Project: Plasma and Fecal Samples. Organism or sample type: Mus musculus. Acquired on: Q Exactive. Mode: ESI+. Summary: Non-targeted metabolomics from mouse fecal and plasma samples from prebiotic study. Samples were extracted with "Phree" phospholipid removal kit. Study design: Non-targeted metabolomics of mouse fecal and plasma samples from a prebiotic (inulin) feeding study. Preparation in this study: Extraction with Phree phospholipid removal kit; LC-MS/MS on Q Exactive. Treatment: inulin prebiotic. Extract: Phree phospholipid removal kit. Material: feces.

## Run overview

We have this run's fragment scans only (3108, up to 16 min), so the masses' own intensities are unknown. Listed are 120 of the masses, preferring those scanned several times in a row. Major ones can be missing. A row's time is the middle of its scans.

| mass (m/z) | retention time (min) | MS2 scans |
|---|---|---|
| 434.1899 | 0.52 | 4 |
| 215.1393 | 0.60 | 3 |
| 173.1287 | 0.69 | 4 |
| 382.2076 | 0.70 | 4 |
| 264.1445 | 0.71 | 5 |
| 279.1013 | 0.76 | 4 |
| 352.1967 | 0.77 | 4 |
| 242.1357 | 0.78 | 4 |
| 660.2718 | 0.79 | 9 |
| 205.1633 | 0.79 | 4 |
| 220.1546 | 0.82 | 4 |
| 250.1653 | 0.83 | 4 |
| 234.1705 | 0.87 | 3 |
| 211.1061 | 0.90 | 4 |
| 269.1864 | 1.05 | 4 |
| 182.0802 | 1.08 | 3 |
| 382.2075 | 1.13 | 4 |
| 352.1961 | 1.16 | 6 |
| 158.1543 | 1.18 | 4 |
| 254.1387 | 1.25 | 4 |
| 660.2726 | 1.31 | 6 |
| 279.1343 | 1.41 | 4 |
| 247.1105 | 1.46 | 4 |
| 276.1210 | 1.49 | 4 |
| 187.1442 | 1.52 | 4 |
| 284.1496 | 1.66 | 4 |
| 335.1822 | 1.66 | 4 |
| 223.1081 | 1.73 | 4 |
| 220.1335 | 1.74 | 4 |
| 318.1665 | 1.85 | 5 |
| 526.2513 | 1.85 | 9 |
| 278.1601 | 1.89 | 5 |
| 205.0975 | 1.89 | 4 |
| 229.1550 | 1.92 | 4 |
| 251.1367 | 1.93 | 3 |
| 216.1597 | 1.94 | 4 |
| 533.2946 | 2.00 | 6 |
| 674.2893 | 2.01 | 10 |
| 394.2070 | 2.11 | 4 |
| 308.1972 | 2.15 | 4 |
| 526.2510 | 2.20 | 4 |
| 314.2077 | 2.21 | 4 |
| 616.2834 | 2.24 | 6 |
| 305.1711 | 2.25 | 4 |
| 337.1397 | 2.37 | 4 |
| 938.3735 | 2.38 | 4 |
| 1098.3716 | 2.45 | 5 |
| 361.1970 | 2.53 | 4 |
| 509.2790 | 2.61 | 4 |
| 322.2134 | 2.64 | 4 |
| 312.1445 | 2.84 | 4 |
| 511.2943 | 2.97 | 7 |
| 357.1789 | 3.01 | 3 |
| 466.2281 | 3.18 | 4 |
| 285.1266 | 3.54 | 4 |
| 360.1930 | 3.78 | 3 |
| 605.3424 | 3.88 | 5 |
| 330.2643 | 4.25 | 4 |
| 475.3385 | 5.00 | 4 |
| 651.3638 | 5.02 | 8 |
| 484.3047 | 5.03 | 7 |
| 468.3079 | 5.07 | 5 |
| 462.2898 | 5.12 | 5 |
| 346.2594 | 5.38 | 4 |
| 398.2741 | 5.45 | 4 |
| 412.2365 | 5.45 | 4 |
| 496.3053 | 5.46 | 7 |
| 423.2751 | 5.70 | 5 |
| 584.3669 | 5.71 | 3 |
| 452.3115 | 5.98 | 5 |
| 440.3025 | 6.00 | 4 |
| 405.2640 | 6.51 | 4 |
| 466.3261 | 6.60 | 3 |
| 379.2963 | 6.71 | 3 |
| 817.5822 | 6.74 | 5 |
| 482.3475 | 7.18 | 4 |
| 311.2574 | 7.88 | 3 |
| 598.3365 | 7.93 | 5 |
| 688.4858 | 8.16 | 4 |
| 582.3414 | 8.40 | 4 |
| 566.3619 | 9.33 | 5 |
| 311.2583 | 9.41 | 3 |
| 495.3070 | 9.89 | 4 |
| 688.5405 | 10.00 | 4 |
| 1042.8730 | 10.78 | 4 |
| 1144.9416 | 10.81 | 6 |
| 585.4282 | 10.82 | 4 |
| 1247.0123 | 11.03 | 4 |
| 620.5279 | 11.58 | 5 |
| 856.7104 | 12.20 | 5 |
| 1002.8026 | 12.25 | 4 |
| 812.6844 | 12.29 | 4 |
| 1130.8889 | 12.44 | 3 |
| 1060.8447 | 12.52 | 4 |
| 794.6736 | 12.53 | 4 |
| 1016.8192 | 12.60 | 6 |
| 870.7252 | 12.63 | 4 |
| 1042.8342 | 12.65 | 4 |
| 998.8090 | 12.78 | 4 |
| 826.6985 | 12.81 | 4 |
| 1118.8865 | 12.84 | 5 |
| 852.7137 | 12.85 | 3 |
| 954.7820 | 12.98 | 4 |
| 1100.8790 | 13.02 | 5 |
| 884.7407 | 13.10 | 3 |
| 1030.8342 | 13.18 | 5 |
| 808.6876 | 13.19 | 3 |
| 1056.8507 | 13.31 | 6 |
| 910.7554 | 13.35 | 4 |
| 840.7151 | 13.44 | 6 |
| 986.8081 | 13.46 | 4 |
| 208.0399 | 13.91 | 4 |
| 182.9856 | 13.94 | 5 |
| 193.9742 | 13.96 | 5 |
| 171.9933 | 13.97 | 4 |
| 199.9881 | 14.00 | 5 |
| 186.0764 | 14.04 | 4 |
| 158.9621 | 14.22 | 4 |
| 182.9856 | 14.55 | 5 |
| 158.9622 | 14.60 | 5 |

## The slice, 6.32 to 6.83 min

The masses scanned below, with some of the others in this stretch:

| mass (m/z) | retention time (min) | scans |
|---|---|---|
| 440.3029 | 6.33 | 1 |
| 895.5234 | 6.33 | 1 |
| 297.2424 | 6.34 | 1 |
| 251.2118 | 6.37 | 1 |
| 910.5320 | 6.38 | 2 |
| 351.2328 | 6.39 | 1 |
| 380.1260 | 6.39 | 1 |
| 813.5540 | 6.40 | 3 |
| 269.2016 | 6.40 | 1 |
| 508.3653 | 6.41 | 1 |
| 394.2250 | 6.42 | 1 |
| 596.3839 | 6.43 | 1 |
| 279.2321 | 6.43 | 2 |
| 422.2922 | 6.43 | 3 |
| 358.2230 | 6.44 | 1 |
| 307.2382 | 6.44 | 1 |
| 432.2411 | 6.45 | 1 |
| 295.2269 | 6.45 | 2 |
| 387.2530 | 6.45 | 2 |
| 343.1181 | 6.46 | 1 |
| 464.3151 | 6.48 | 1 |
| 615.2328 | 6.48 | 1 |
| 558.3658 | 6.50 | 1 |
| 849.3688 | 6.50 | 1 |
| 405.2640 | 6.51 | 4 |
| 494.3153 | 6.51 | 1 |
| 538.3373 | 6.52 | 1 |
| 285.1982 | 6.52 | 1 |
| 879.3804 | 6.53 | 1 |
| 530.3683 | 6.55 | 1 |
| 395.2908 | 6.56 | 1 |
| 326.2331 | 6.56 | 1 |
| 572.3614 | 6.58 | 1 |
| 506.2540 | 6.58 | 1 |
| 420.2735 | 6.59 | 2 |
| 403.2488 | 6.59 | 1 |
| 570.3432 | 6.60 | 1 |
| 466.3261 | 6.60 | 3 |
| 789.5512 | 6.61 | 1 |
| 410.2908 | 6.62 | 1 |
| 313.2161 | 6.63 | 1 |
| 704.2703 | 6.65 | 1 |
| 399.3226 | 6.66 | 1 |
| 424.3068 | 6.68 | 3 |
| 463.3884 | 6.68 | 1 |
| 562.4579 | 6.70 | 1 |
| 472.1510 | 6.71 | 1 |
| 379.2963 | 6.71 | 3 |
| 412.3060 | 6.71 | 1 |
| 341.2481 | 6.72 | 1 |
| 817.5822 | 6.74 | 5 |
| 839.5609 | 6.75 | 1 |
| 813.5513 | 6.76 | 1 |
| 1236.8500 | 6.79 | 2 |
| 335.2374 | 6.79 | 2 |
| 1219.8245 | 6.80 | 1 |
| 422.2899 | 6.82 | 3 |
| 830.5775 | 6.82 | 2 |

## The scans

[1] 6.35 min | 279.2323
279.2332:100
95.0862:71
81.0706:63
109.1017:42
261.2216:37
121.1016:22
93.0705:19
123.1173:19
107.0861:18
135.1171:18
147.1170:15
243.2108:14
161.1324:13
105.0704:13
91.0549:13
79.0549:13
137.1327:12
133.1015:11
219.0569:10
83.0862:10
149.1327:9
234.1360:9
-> Ion formula C18H31O2+; adduct and structure open.
Annotated peaks:
- 79.0549 C6H7+
- 81.0706 C6H9+
- 83.0862 C6H11+
- 91.0549 C7H7+
- 93.0705 C7H9+
- 95.0862 C7H11+
- 105.0704 C8H9+
- 107.0861 C8H11+
- 109.1017 C8H13+
- 121.1016 C9H13+
- 123.1173 C9H15+
- 133.1015 C10H13+
- 135.1171 C10H15+
- 137.1327 C10H17+
- 147.1170 C11H15+
- 149.1327 C11H17+
- 161.1324 C12H17+
- 243.2108 C18H27+ loss of 2 H2O
- 261.2216 C18H29O+ loss of H2O
- 279.2332 C18H31O2+ precursor

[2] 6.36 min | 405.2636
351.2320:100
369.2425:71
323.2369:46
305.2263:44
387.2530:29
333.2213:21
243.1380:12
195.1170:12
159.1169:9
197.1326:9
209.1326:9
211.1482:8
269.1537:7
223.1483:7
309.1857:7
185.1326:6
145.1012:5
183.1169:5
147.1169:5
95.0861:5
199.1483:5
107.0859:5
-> Putatively 3a-7,12-diketo-cholanic-acid (C24H36O5, [M+H]+): O=C(O)CCC(C)C1CCC2C3C(=O)CC4CC(O)CCC4(C)C3CC(=O)C12C.
Annotated peaks:
- 95.0861 C7H11+
- 107.0859 C8H11+
- 145.1012 C11H13+
- 147.1169 C11H15+
- 159.1169 C12H15+
- 183.1169 C14H15+
- 185.1326 C14H17+
- 195.1170 C15H15+
- 197.1326 C15H17+
- 199.1483 C15H19+
- 209.1326 C16H17+
- 211.1482 C16H19+
- 243.1380 C16H19O2+
- 305.2263 C23H29+
- 309.1857 C21H25O2+
- 323.2369 C23H31O+
- 333.2213 C24H29O+
- 351.2320 C24H31O2+ loss of 3 H2O
- 369.2425 C24H33O3+ loss of 2 H2O
- 387.2530 C24H35O4+ loss of H2O

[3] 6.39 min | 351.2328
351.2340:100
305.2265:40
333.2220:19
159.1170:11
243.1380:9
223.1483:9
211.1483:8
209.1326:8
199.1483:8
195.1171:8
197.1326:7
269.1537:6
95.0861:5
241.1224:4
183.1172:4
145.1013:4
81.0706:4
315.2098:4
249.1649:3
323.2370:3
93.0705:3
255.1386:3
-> Ion formula C24H31O2+; adduct and structure open. Class: Steroids and steroid derivatives. May be an in-source fragment.
Annotated peaks:
- 81.0706 C6H9+
- 93.0705 C7H9+
- 95.0861 C7H11+
- 145.1013 C11H13+
- 159.1170 C12H15+
- 183.1172 C14H15+
- 195.1171 C15H15+
- 197.1326 C15H17+
- 199.1483 C15H19+
- 209.1326 C16H17+
- 211.1483 C16H19+
- 223.1483 C17H19+
- 241.1224 C16H17O2+
- 243.1380 C16H19O2+
- 249.1649 C19H21+
- 255.1386 C17H19O2+ loss of C7H12
- 269.1537 C18H21O2+ loss of C6H10
- 305.2265 C23H29+ loss of CH2O2
- 315.2098 C24H27+ loss of 2 H2O
- 323.2370 C23H31O+ loss of CO
- 333.2220 C24H29O+ loss of H2O
- 351.2340 C24H31O2+ precursor

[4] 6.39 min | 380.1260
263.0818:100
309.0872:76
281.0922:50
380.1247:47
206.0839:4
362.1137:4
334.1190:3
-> C20H18N3O5+; most likely C20H17N3O5 as [M+H]+. No structure assigned.
Structure candidates for C20H17N3O5 [M+H]+, most likely first:
- CC(NC(=O)c1cc2c([nH]c3ccccc32)c(-c2ccc(CO)o2)n1)C(=O)O (in silico), p=20%
- not listed, p=80%
Annotated peaks:
- 263.0818 C16H11N2O2+
- 281.0922 C16H13N2O3+ loss of C4H5NO2
- 309.0872 C17H13N2O4+ loss of C3H5NO
- 380.1247 C20H18N3O5+ precursor

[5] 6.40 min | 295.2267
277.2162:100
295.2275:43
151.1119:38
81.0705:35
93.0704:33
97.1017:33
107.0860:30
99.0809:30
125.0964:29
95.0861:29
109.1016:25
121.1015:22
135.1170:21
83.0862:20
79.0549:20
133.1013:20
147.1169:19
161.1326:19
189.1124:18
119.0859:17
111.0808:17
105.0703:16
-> Ion formula C18H31O3+; adduct and structure open.
Annotated peaks:
- 79.0549 C6H7+
- 81.0705 C6H9+
- 83.0862 C6H11+
- 93.0704 C7H9+
- 95.0861 C7H11+
- 97.1017 C7H13+
- 99.0809 C6H11O+
- 105.0703 C8H9+
- 107.0860 C8H11+
- 109.1016 C8H13+
- 111.0808 C7H11O+
- 119.0859 C9H11+
- 121.1015 C9H13+
- 125.0964 C8H13O+
- 133.1013 C10H13+
- 135.1170 C10H15+
- 147.1169 C11H15+
- 151.1119 C10H15O+
- 161.1326 C12H17+
- 277.2162 C18H29O2+ loss of H2O
- 295.2275 C18H31O3+ precursor

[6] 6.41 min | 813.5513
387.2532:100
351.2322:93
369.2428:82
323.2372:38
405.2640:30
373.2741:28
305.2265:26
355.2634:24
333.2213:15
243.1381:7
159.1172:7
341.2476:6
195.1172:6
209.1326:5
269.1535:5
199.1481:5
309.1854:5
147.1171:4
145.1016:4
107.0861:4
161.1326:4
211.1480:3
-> Best ion formula, uncertain: C48H77O10+.
Annotated peaks:
- 147.1171 C11H15+
- 159.1172 C12H15+
- 195.1172 C15H15+
- 199.1481 C15H19+
- 209.1326 C16H17+
- 243.1381 C16H19O2+
- 269.1535 C18H21O2+
- 305.2265 C23H29+
- 309.1854 C21H25O2+
- 323.2372 C23H31O+
- 333.2213 C24H29O+
- 341.2476 C23H33O2+
- 351.2322 C24H31O2+
- 355.2634 C24H35O2+
- 369.2428 C24H33O3+
- 373.2741 C24H37O3+
- 387.2532 C24H35O4+
- 405.2640 C24H37O5+

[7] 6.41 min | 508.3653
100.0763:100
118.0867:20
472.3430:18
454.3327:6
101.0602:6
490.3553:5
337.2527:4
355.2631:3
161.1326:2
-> C29H50NO6+; most likely C29H49NO6 as [M+H]+. No structure assigned.
Annotated peaks:
- 100.0763 C5H10NO+
- 101.0602 C5H9O2+
- 118.0867 C5H12NO2+
- 454.3327 C29H44NO3+ loss of 3 H2O
- 472.3430 C29H46NO4+ loss of 2 H2O
- 490.3553 C29H48NO5+ loss of H2O

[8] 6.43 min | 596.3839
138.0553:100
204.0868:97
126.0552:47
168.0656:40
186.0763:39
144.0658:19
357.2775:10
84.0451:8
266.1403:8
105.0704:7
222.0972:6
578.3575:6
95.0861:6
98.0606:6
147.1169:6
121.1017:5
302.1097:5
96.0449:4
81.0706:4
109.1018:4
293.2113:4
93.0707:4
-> [M+H]+ of C32H53NO9; a weak lead is CC(=O)NC1C(OC2CC3C4CCC(C(C)CCC(=O)O)C4(C)CCC3C3(C)CCC(O)CC23)OC(CO)C(O)C1O or something close to it.
Structure candidates for C32H53NO9 [M+H]+, most likely first:
- CC(=O)NC1C(OC2CC3C4CCC(C(C)CCC(=O)O)C4(C)CCC3C3(C)CCC(O)CC23)OC(CO)C(O)C1O, p=11%
- CC(=O)NC1C(OC2CCC3(C)C(C2)CC(O)C2C3CCC3(C)C(C(C)CCC(=O)O)CCC23)OC(CO)C(O)C1O, p=8%
- CC(=O)NC1C(OC2CC3CC(O)CCC3(C)C3CCC4(C)C(C(C)CCC(=O)O)CCC4C23)OC(CO)C(O)C1O, p=5%
- CC(=O)NC1C(OC2CCC3(C)C(CCC4C3CC(O)C3(C)C(C(C)CCC(=O)O)CCC43)C2)OC(CO)C(O)C1O, p=5%
- CC(=O)NC1C(OC2CCC3(C)C(C2)C(O)CC2C4CCC(C(C)CCC(=O)O)C4(C)CCC23)OC(CO)C(O)C1O, p=4%
- not listed, p=67%
Annotated peaks:
- 81.0706 C6H9+
- 84.0451 C4H6NO+
- 93.0707 C7H9+
- 95.0861 C7H11+
- 96.0449 C5H6NO+
- 98.0606 C5H8NO+
- 105.0704 C8H9+
- 109.1018 C8H13+
- 121.1017 C9H13+
- 126.0552 C6H8NO2+
- 138.0553 C7H8NO2+
- 144.0658 C6H10NO3+
- 147.1169 C11H15+
- 168.0656 C8H10NO3+
- 186.0763 C8H12NO4+
- 204.0868 C8H14NO5+
- 222.0972 C8H16NO6+
- 266.1403 C14H20NO4+
- 293.2113 C18H29O3+

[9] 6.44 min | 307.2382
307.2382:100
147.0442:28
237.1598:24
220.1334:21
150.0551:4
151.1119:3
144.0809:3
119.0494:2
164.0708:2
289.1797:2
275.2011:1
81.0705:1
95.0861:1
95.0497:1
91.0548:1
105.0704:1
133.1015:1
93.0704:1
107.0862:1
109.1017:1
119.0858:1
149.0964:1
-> Best ion formula, uncertain: C18H31N2O2+.
Annotated peaks:
- 81.0705 C6H9+
- 95.0497 C6H7O+
- 95.0861 C7H11+
- 119.0494 C8H7O+
- 144.0809 C10H10N+
- 147.0442 C9H7O2+
- 150.0551 C8H8NO2+
- 151.1119 C10H15O+
- 164.0708 C9H10NO2+
- 220.1334 C13H18NO2+ loss of C5H13N
- 237.1598 C13H21N2O2+ loss of C5H10
- 307.2382 C18H31N2O2+ precursor

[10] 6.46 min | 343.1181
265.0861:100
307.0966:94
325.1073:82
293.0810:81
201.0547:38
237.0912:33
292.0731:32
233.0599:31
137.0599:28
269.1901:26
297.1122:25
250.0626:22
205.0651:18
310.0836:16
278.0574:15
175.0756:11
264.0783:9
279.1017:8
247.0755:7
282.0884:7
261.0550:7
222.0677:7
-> Ion formula C19H19O6+; adduct and structure open.
Annotated peaks:
- 137.0599 C8H9O2+
- 175.0756 C11H11O2+
- 201.0547 C12H9O3+
- 205.0651 C15H9O+
- 233.0599 C16H9O2+
- 237.0912 C16H13O2+
- 247.0755 C17H11O2+
- 250.0626 C16H10O3+•
- 261.0550 C17H9O3+
- 265.0861 C17H13O3+ loss of C2H6O3
- 278.0574 C17H10O4+•
- 279.1017 C18H15O3+ loss of CH2O2 + H2O
- 292.0731 C18H12O4+•
- 293.0810 C18H13O4+
- 297.1122 C18H17O4+ loss of CH2O2
- 307.0966 C19H15O4+ loss of 2 H2O
- 310.0836 C18H14O5+•
- 325.1073 C19H17O5+ loss of H2O

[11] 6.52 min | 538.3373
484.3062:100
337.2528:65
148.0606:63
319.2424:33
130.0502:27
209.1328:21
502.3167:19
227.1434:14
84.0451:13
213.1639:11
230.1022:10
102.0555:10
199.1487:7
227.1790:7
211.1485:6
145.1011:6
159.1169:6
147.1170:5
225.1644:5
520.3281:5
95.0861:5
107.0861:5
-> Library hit: Glu-CA; C29H47NO8; [M+H]+; CC(CCC(=O)NC(CCC(=O)O)C(=O)O)C1CCC2C3C(O)CC4CC(O)CCC4(C)C3CC(O)C12C.
Annotated peaks:
- 84.0451 C4H6NO+
- 95.0861 C7H11+
- 102.0555 C4H8NO2+
- 107.0861 C8H11+
- 130.0502 C5H8NO3+
- 145.1011 C11H13+
- 147.1170 C11H15+
- 148.0606 C5H10NO4+ from *NC(CCC(=O)O)C(=O)O
- 159.1169 C12H15+
- 199.1487 C15H19+
- 209.1328 C16H17+
- 211.1485 C16H19+
- 213.1639 C16H21+
- 225.1644 C17H21+
- 227.1434 C16H19O+
- 227.1790 C17H23+
- 230.1022 C10H16NO5+ from *C(C)CCC(=O)NC(CCC(=O)O)C(=O)O
- 484.3062 C29H42NO5+ loss of 3 H2O
- 502.3167 C29H44NO6+ loss of 2 H2O
- 520.3281 C29H46NO7+ loss of H2O

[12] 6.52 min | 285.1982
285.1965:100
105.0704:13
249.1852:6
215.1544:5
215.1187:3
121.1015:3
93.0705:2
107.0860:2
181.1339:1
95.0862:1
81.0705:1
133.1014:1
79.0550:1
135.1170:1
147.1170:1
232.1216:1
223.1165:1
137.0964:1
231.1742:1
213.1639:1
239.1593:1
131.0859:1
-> Small ions: 147.1170 C11H15+, 137.0964 C9H13O+, 135.1170 C10H15+, 133.1014 C10H13+, 131.0859 C10H11+, 121.1015 C9H13+, 107.0860 C8H11+, 105.0704 C8H9+, 95.0862 C7H11+, 93.0705 C7H9+, 81.0705 C6H9+, 79.0550 C6H7+. No confident formula. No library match.

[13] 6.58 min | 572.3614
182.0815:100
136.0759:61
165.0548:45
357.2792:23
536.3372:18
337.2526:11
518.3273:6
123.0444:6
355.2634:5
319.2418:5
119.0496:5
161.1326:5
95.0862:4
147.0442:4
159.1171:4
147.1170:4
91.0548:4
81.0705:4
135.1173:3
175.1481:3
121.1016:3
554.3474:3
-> C33H50NO7+; most likely C33H49NO7 as [M+H]+. No structure assigned.
Annotated peaks:
- 95.0862 C7H11+
- 119.0496 C8H7O+
- 123.0444 C7H7O2+
- 136.0759 C8H10NO+
- 147.0442 C9H7O2+
- 159.1171 C12H15+
- 161.1326 C12H17+
- 165.0548 C9H9O3+
- 182.0815 C9H12NO3+
- 319.2418 C24H31+
- 337.2526 C24H33O+
- 355.2634 C24H35O2+
- 357.2792 C24H37O2+
- 518.3273 C33H44NO4+ loss of 3 H2O
- 536.3372 C33H46NO5+ loss of 2 H2O

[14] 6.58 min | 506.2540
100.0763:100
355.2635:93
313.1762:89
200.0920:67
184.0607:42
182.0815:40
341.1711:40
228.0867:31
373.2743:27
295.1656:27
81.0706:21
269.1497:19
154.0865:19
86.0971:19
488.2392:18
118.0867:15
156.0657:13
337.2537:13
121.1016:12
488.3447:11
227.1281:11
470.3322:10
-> Small ions: 154.0865 C8H12NO2+, 121.1016 C9H13+, 118.0867 C5H12NO2+, 100.0763 C5H10NO+, 86.0971 C5H12N+, 81.0706 C6H9+. No confident formula. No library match.

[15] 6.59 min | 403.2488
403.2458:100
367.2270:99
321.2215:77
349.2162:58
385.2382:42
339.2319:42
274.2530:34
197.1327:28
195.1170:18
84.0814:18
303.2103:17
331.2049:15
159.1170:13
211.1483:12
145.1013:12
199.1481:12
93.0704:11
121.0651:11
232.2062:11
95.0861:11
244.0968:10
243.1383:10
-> Precursor loses H2O to 385.2382, 2 H2O to 367.2270, 3 H2O to 349.2162, CH2O2 + H2O to 339.2319. Small ions: 159.1170 C12H15+, 145.1013 C11H13+, 121.0651 C8H9O+, 95.0861 C7H11+, 93.0704 C7H9+, 84.0814 C5H10N+. No confident formula. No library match.

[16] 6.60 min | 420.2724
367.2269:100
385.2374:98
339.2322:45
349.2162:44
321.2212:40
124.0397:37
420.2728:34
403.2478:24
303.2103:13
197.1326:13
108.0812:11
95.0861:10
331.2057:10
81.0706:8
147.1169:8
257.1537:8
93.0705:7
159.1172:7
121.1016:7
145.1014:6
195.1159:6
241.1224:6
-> Ion formula C24H38NO5+; adduct and structure open.
Annotated peaks:
- 81.0706 C6H9+
- 93.0705 C7H9+
- 95.0861 C7H11+
- 121.1016 C9H13+
- 145.1014 C11H13+
- 147.1169 C11H15+
- 159.1172 C12H15+
- 197.1326 C15H17+
- 257.1537 C17H21O2+
- 303.2103 C23H27+
- 321.2212 C23H29O+
- 331.2057 C24H27O+
- 339.2322 C23H31O2+
- 349.2162 C24H29O2+
- 367.2269 C24H31O3+ loss of 2 H2O + NH3
- 385.2374 C24H33O4+ loss of H2O + NH3
- 403.2478 C24H35O5+ loss of NH3
- 420.2728 C24H38NO5+ precursor

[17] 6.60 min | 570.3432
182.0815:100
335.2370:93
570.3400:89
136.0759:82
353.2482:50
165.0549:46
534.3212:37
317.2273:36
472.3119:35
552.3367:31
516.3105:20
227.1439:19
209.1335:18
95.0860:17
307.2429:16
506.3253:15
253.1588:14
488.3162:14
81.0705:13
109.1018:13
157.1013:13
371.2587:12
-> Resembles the [M+H-H2O]+ spectrum of Tyr-CA (CC(CCC(=O)NC(Cc1ccc(O)cc1)C(=O)O)C1CCC2C3C(O)CC4CC(O)CCC4(C)C3CC(O)C12C, m/z 554.3476); the precursor differs by +O. 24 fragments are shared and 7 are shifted. That gives C33H48NO7+. The link is tentative.
Annotated peaks:
- 81.0705 C6H9+
- 95.0860 C7H11+
- 109.1018 C8H13+
- 136.0759 C8H10NO+
- 157.1013 C12H13+
- 165.0549 C9H9O3+
- 182.0815 C9H12NO3+
- 209.1335 C16H17+
- 227.1439 C16H19O+
- 253.1588 C18H21O+
- 335.2370 C24H31O+
- 353.2482 C24H33O2+
- 488.3162 C32H42NO3+
- 534.3212 C33H44NO5+ loss of 2 H2O
- 570.3400 C33H48NO7+ precursor

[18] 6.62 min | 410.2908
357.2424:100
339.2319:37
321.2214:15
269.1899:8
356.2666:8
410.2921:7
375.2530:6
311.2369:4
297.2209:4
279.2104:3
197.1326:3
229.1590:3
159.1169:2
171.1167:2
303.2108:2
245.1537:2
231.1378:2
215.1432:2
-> C23H40NO5+; most likely C23H36O5 as [M+NH4]+. No structure assigned.
Structure candidates for C23H36O5 [M+NH4]+, most likely first:
- CC(CC(=O)O)C1CCC2C3C(O)CC4CC(=O)CCC4(C)C3CC(O)C12C, p=37%
- CC12CCC(=O)CC1CC(O)C1C2CC(O)C2(C)C(CCCC(=O)O)CCC12, p=7%
- CC(CCC(=O)O)C1CCC2C3C(O)CC4CC(O)CCC4(C)C3CC3OC312, p=6%
- 20,22-dihydrodigoxigenin, CC12CCC(O)CC1CCC1C2CC(O)C2(C)C(C3COC(=O)C3)CCC12O, p=4%
- not listed, p=46%
Annotated peaks:
- 311.2369 C22H31O+
- 321.2214 C23H29O+
- 339.2319 C23H31O2+
- 357.2424 C23H33O3+ loss of 2 H2O + NH3
- 375.2530 C23H35O4+ loss of H2O + NH3
- 410.2921 C23H40NO5+ precursor

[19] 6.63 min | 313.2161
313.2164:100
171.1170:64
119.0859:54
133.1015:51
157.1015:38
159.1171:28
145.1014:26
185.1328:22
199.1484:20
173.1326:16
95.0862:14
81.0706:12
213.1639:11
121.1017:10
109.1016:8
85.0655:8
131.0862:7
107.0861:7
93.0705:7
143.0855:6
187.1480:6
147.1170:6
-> Best ion formula, uncertain: C21H29O2+.
Annotated peaks:
- 81.0706 C6H9+
- 85.0655 C5H9O+
- 93.0705 C7H9+
- 95.0862 C7H11+
- 107.0861 C8H11+
- 109.1016 C8H13+
- 119.0859 C9H11+
- 121.1017 C9H13+
- 131.0862 C10H11+
- 133.1015 C10H13+
- 143.0855 C11H11+
- 145.1014 C11H13+
- 147.1170 C11H15+
- 157.1015 C12H13+
- 159.1171 C12H15+
- 171.1170 C13H15+
- 173.1326 C13H17+
- 185.1328 C14H17+
- 187.1480 C14H19+
- 199.1484 C15H19+
- 213.1639 C16H21+
- 313.2164 C21H29O2+ precursor

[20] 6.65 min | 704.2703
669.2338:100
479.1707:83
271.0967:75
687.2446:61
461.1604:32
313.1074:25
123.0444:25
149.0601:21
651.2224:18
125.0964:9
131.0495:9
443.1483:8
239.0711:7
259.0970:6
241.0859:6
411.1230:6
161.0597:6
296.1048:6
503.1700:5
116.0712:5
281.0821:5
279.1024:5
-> C38H42NO12+; most likely C38H38O12 as [M+NH4]+. No structure assigned.
Structure candidates for C38H38O12 [M+NH4]+, most likely first:
- COc1cc(CC2C(=O)OCC2Cc2ccc(O)c(O)c2)cc(-c2cc(CC3C(=O)OCC3Cc3ccc(O)c(O)c3)cc(OC)c2O)c1O (in silico), p=15%
- not listed, p=85%
Annotated peaks:
- 123.0444 C7H7O2+
- 125.0964 C8H13O+
- 131.0495 C9H7O+
- 149.0601 C9H9O2+
- 161.0597 C10H9O2+
- 239.0711 C15H11O3+
- 241.0859 C15H13O3+
- 259.0970 C15H15O4+
- 271.0967 C16H15O4+
- 279.1024 C18H15O3+
- 281.0821 C17H13O4+
- 313.1074 C18H17O5+
- 411.1230 C26H19O5+
- 443.1483 C27H23O6+
- 461.1604 C27H25O7+
- 479.1707 C27H27O8+
- 503.1700 C29H27O8+
- 651.2224 C38H35O10+ loss of 2 H2O + NH3
- 669.2338 C38H37O11+ loss of H2O + NH3
- 687.2446 C38H39O12+ loss of NH3

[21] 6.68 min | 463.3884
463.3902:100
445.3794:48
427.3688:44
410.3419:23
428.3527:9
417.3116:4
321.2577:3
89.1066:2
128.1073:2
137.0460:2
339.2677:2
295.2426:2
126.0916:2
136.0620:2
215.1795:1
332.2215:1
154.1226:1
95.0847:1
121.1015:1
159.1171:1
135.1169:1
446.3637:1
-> C28H51N2O3+; most likely C28H50N2O3 as [M+H]+. No structure assigned.
Annotated peaks:
- 89.1066 C4H13N2+
- 128.1073 C7H14NO+
- 410.3419 C28H44NO+ loss of 2 H2O + NH3
- 427.3688 C28H47N2O+ loss of 2 H2O
- 428.3527 C28H46NO2+ loss of H2O + NH3
- 445.3794 C28H49N2O2+ loss of H2O
- 463.3902 C28H51N2O3+ precursor

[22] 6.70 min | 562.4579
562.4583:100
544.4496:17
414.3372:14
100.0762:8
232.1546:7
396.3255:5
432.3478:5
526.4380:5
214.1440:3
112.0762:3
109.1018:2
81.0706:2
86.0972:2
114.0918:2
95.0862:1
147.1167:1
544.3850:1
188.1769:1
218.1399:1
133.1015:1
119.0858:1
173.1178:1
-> C33H60N3O4+; most likely C33H59N3O4 as [M+H]+. No structure assigned. Class: Steroids and steroid derivatives.
Annotated peaks:
- 81.0706 C6H9+
- 86.0972 C5H12N+
- 95.0862 C7H11+
- 100.0762 C5H10NO+
- 109.1018 C8H13+
- 112.0762 C6H10NO+
- 114.0918 C6H12NO+
- 119.0858 C9H11+
- 133.1015 C10H13+
- 147.1167 C11H15+
- 173.1178 C9H17O3+
- 188.1769 C9H22N3O+
- 214.1440 C11H20NO3+
- 218.1399 C10H20NO4+
- 232.1546 C11H22NO4+
- 414.3372 C27H44NO2+
- 432.3478 C27H46NO3+
- 526.4380 C33H56N3O2+ loss of 2 H2O
- 544.4496 C33H58N3O3+ loss of H2O
- 562.4583 C33H60N3O4+ precursor

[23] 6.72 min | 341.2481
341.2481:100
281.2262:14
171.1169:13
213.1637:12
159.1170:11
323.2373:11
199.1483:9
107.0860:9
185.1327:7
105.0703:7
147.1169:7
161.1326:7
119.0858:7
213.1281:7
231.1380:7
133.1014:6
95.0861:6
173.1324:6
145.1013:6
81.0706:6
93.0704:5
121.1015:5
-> Ion formula C23H33O2+; adduct and structure open. May be an in-source fragment.
Annotated peaks:
- 81.0706 C6H9+
- 93.0704 C7H9+
- 95.0861 C7H11+
- 105.0703 C8H9+
- 107.0860 C8H11+
- 119.0858 C9H11+
- 121.1015 C9H13+
- 133.1014 C10H13+
- 145.1013 C11H13+
- 147.1169 C11H15+
- 159.1170 C12H15+
- 161.1326 C12H17+
- 171.1169 C13H15+
- 173.1324 C13H17+
- 185.1327 C14H17+
- 199.1483 C15H19+
- 213.1281 C15H17O+
- 213.1637 C16H21+
- 231.1380 C15H19O2+
- 281.2262 C21H29+ loss of C2H4O2
- 323.2373 C23H31O+ loss of H2O
- 341.2481 C23H33O2+ precursor

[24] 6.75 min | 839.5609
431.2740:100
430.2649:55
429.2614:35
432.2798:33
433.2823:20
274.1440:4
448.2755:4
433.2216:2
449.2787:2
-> Ion formula C48H80NaO10+; adduct and structure open. Class: Steroids and steroid derivatives.
Annotated peaks:
- 429.2614 C24H38NaO5+
- 433.2823 C22H41O8+

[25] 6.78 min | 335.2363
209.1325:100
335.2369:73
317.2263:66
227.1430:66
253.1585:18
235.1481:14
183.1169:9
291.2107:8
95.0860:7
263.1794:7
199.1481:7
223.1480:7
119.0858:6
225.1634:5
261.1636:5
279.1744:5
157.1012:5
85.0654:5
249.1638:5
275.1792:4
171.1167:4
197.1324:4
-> Best ion formula, uncertain: C24H31O+.
Annotated peaks:
- 85.0654 C5H9O+
- 95.0860 C7H11+
- 119.0858 C9H11+
- 157.1012 C12H13+
- 171.1167 C13H15+
- 183.1169 C14H15+
- 197.1324 C15H17+
- 199.1481 C15H19+
- 209.1325 C16H17+
- 223.1480 C17H19+
- 225.1634 C17H21+
- 227.1430 C16H19O+
- 235.1481 C18H19+
- 249.1638 C19H21+ loss of C5H10O
- 253.1585 C18H21O+ loss of C6H10
- 261.1636 C20H21+ loss of C4H10O
- 263.1794 C20H23+ loss of C4H8O
- 275.1792 C21H23+ loss of C3H8O
- 279.1744 C20H23O+ loss of C4H8
- 291.2107 C22H27+ loss of C2H4O
- 317.2263 C24H29+ loss of H2O
- 335.2369 C24H31O+ precursor

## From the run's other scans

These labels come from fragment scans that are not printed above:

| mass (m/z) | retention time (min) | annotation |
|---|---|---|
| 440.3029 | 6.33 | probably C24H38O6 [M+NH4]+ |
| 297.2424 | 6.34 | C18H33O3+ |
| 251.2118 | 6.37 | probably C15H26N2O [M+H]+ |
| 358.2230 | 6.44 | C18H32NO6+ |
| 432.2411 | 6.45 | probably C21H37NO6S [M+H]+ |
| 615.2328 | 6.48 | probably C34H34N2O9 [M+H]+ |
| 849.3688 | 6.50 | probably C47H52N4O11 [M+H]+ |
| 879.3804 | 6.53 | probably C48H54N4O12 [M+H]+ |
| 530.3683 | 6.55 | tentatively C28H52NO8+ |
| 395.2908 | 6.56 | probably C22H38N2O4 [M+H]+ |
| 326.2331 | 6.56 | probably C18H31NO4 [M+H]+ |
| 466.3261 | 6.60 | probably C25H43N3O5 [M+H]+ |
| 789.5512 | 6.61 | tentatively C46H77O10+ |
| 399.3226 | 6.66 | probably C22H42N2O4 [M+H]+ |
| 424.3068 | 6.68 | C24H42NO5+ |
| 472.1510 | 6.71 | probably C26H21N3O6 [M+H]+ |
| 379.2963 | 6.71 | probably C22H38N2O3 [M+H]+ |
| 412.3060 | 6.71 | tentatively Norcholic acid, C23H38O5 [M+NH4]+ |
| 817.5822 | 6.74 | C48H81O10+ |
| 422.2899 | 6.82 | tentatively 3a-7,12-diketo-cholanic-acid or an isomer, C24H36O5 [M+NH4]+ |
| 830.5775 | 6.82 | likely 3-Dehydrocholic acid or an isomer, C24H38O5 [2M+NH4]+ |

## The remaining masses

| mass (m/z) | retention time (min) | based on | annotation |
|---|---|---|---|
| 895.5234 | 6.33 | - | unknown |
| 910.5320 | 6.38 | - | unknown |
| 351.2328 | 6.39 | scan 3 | C24H31O2+ |
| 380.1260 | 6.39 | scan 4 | probably C20H17N3O5 [M+H]+ |
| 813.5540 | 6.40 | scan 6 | tentatively C48H77O10+ |
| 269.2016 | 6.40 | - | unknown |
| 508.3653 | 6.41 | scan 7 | probably C29H49NO6 [M+H]+ |
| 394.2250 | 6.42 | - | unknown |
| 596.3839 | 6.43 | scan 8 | tentatively CC(=O)NC1C(OC2CC3C4CCC(C(C)CCC(=O)O)C4(C)CCC3C3(C)CCC(O)CC23)OC(CO)C(O)C1O or an isomer, C32H53NO9 [M+H]+ |
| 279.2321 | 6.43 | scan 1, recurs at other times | C18H31O2+ (perhaps background, or a peak's tail) |
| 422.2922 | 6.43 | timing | probably [M+NH4]+ of the molecule that gives 405.2640 (putatively 3a-7,12-diketo-cholanic-acid) |
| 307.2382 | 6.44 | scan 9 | tentatively C18H31N2O2+ |
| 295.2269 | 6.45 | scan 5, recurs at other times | C18H31O3+ (perhaps background, or a peak's tail) |
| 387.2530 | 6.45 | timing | probably [M+H-H2O]+ of the molecule that gives 405.2640 (putatively 3a-7,12-diketo-cholanic-acid) |
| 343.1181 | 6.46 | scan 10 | C19H19O6+ |
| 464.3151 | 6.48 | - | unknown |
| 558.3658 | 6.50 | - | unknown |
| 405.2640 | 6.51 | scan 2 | putatively 3a-7,12-diketo-cholanic-acid, C24H36O5 [M+H]+ |
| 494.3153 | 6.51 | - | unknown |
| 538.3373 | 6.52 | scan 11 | putatively Glu-CA, C29H47NO8 [M+H]+ |
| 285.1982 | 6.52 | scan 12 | unknown |
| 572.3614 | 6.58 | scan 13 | probably C33H49NO7 [M+H]+ |
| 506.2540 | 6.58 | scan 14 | unknown |
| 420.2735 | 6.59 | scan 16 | C24H38NO5+ |
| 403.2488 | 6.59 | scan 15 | unknown |
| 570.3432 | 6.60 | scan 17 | C33H48NO7+ |
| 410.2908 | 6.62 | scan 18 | probably C23H36O5 [M+NH4]+ |
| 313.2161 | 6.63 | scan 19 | tentatively C21H29O2+ |
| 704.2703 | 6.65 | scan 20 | probably C38H38O12 [M+NH4]+ |
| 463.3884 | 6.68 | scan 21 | probably C28H50N2O3 [M+H]+ |
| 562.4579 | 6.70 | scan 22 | probably C33H59N3O4 [M+H]+ |
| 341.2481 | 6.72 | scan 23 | C23H33O2+ |
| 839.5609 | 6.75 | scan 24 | C48H80NaO10+ |
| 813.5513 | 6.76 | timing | probably [2M+H]+ of the molecule that gives 830.5775 (likely 3-Dehydrocholic acid or an isomer) |
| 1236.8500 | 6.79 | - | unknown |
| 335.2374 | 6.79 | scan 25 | tentatively C24H31O+ |
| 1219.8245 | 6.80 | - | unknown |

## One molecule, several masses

- At 6.51 min, 3 masses probably come from one molecule, putatively 3a-7,12-diketo-cholanic-acid (C24H36O5): 405.2640 [M+H]+, 422.2922 [M+NH4]+ and 387.2530 [M+H-H2O]+.
- At 6.82 min, 2 masses probably come from one molecule, likely 3-Dehydrocholic acid or an isomer (C24H38O5): 830.5775 [2M+NH4]+ and 813.5513 [2M+H]+.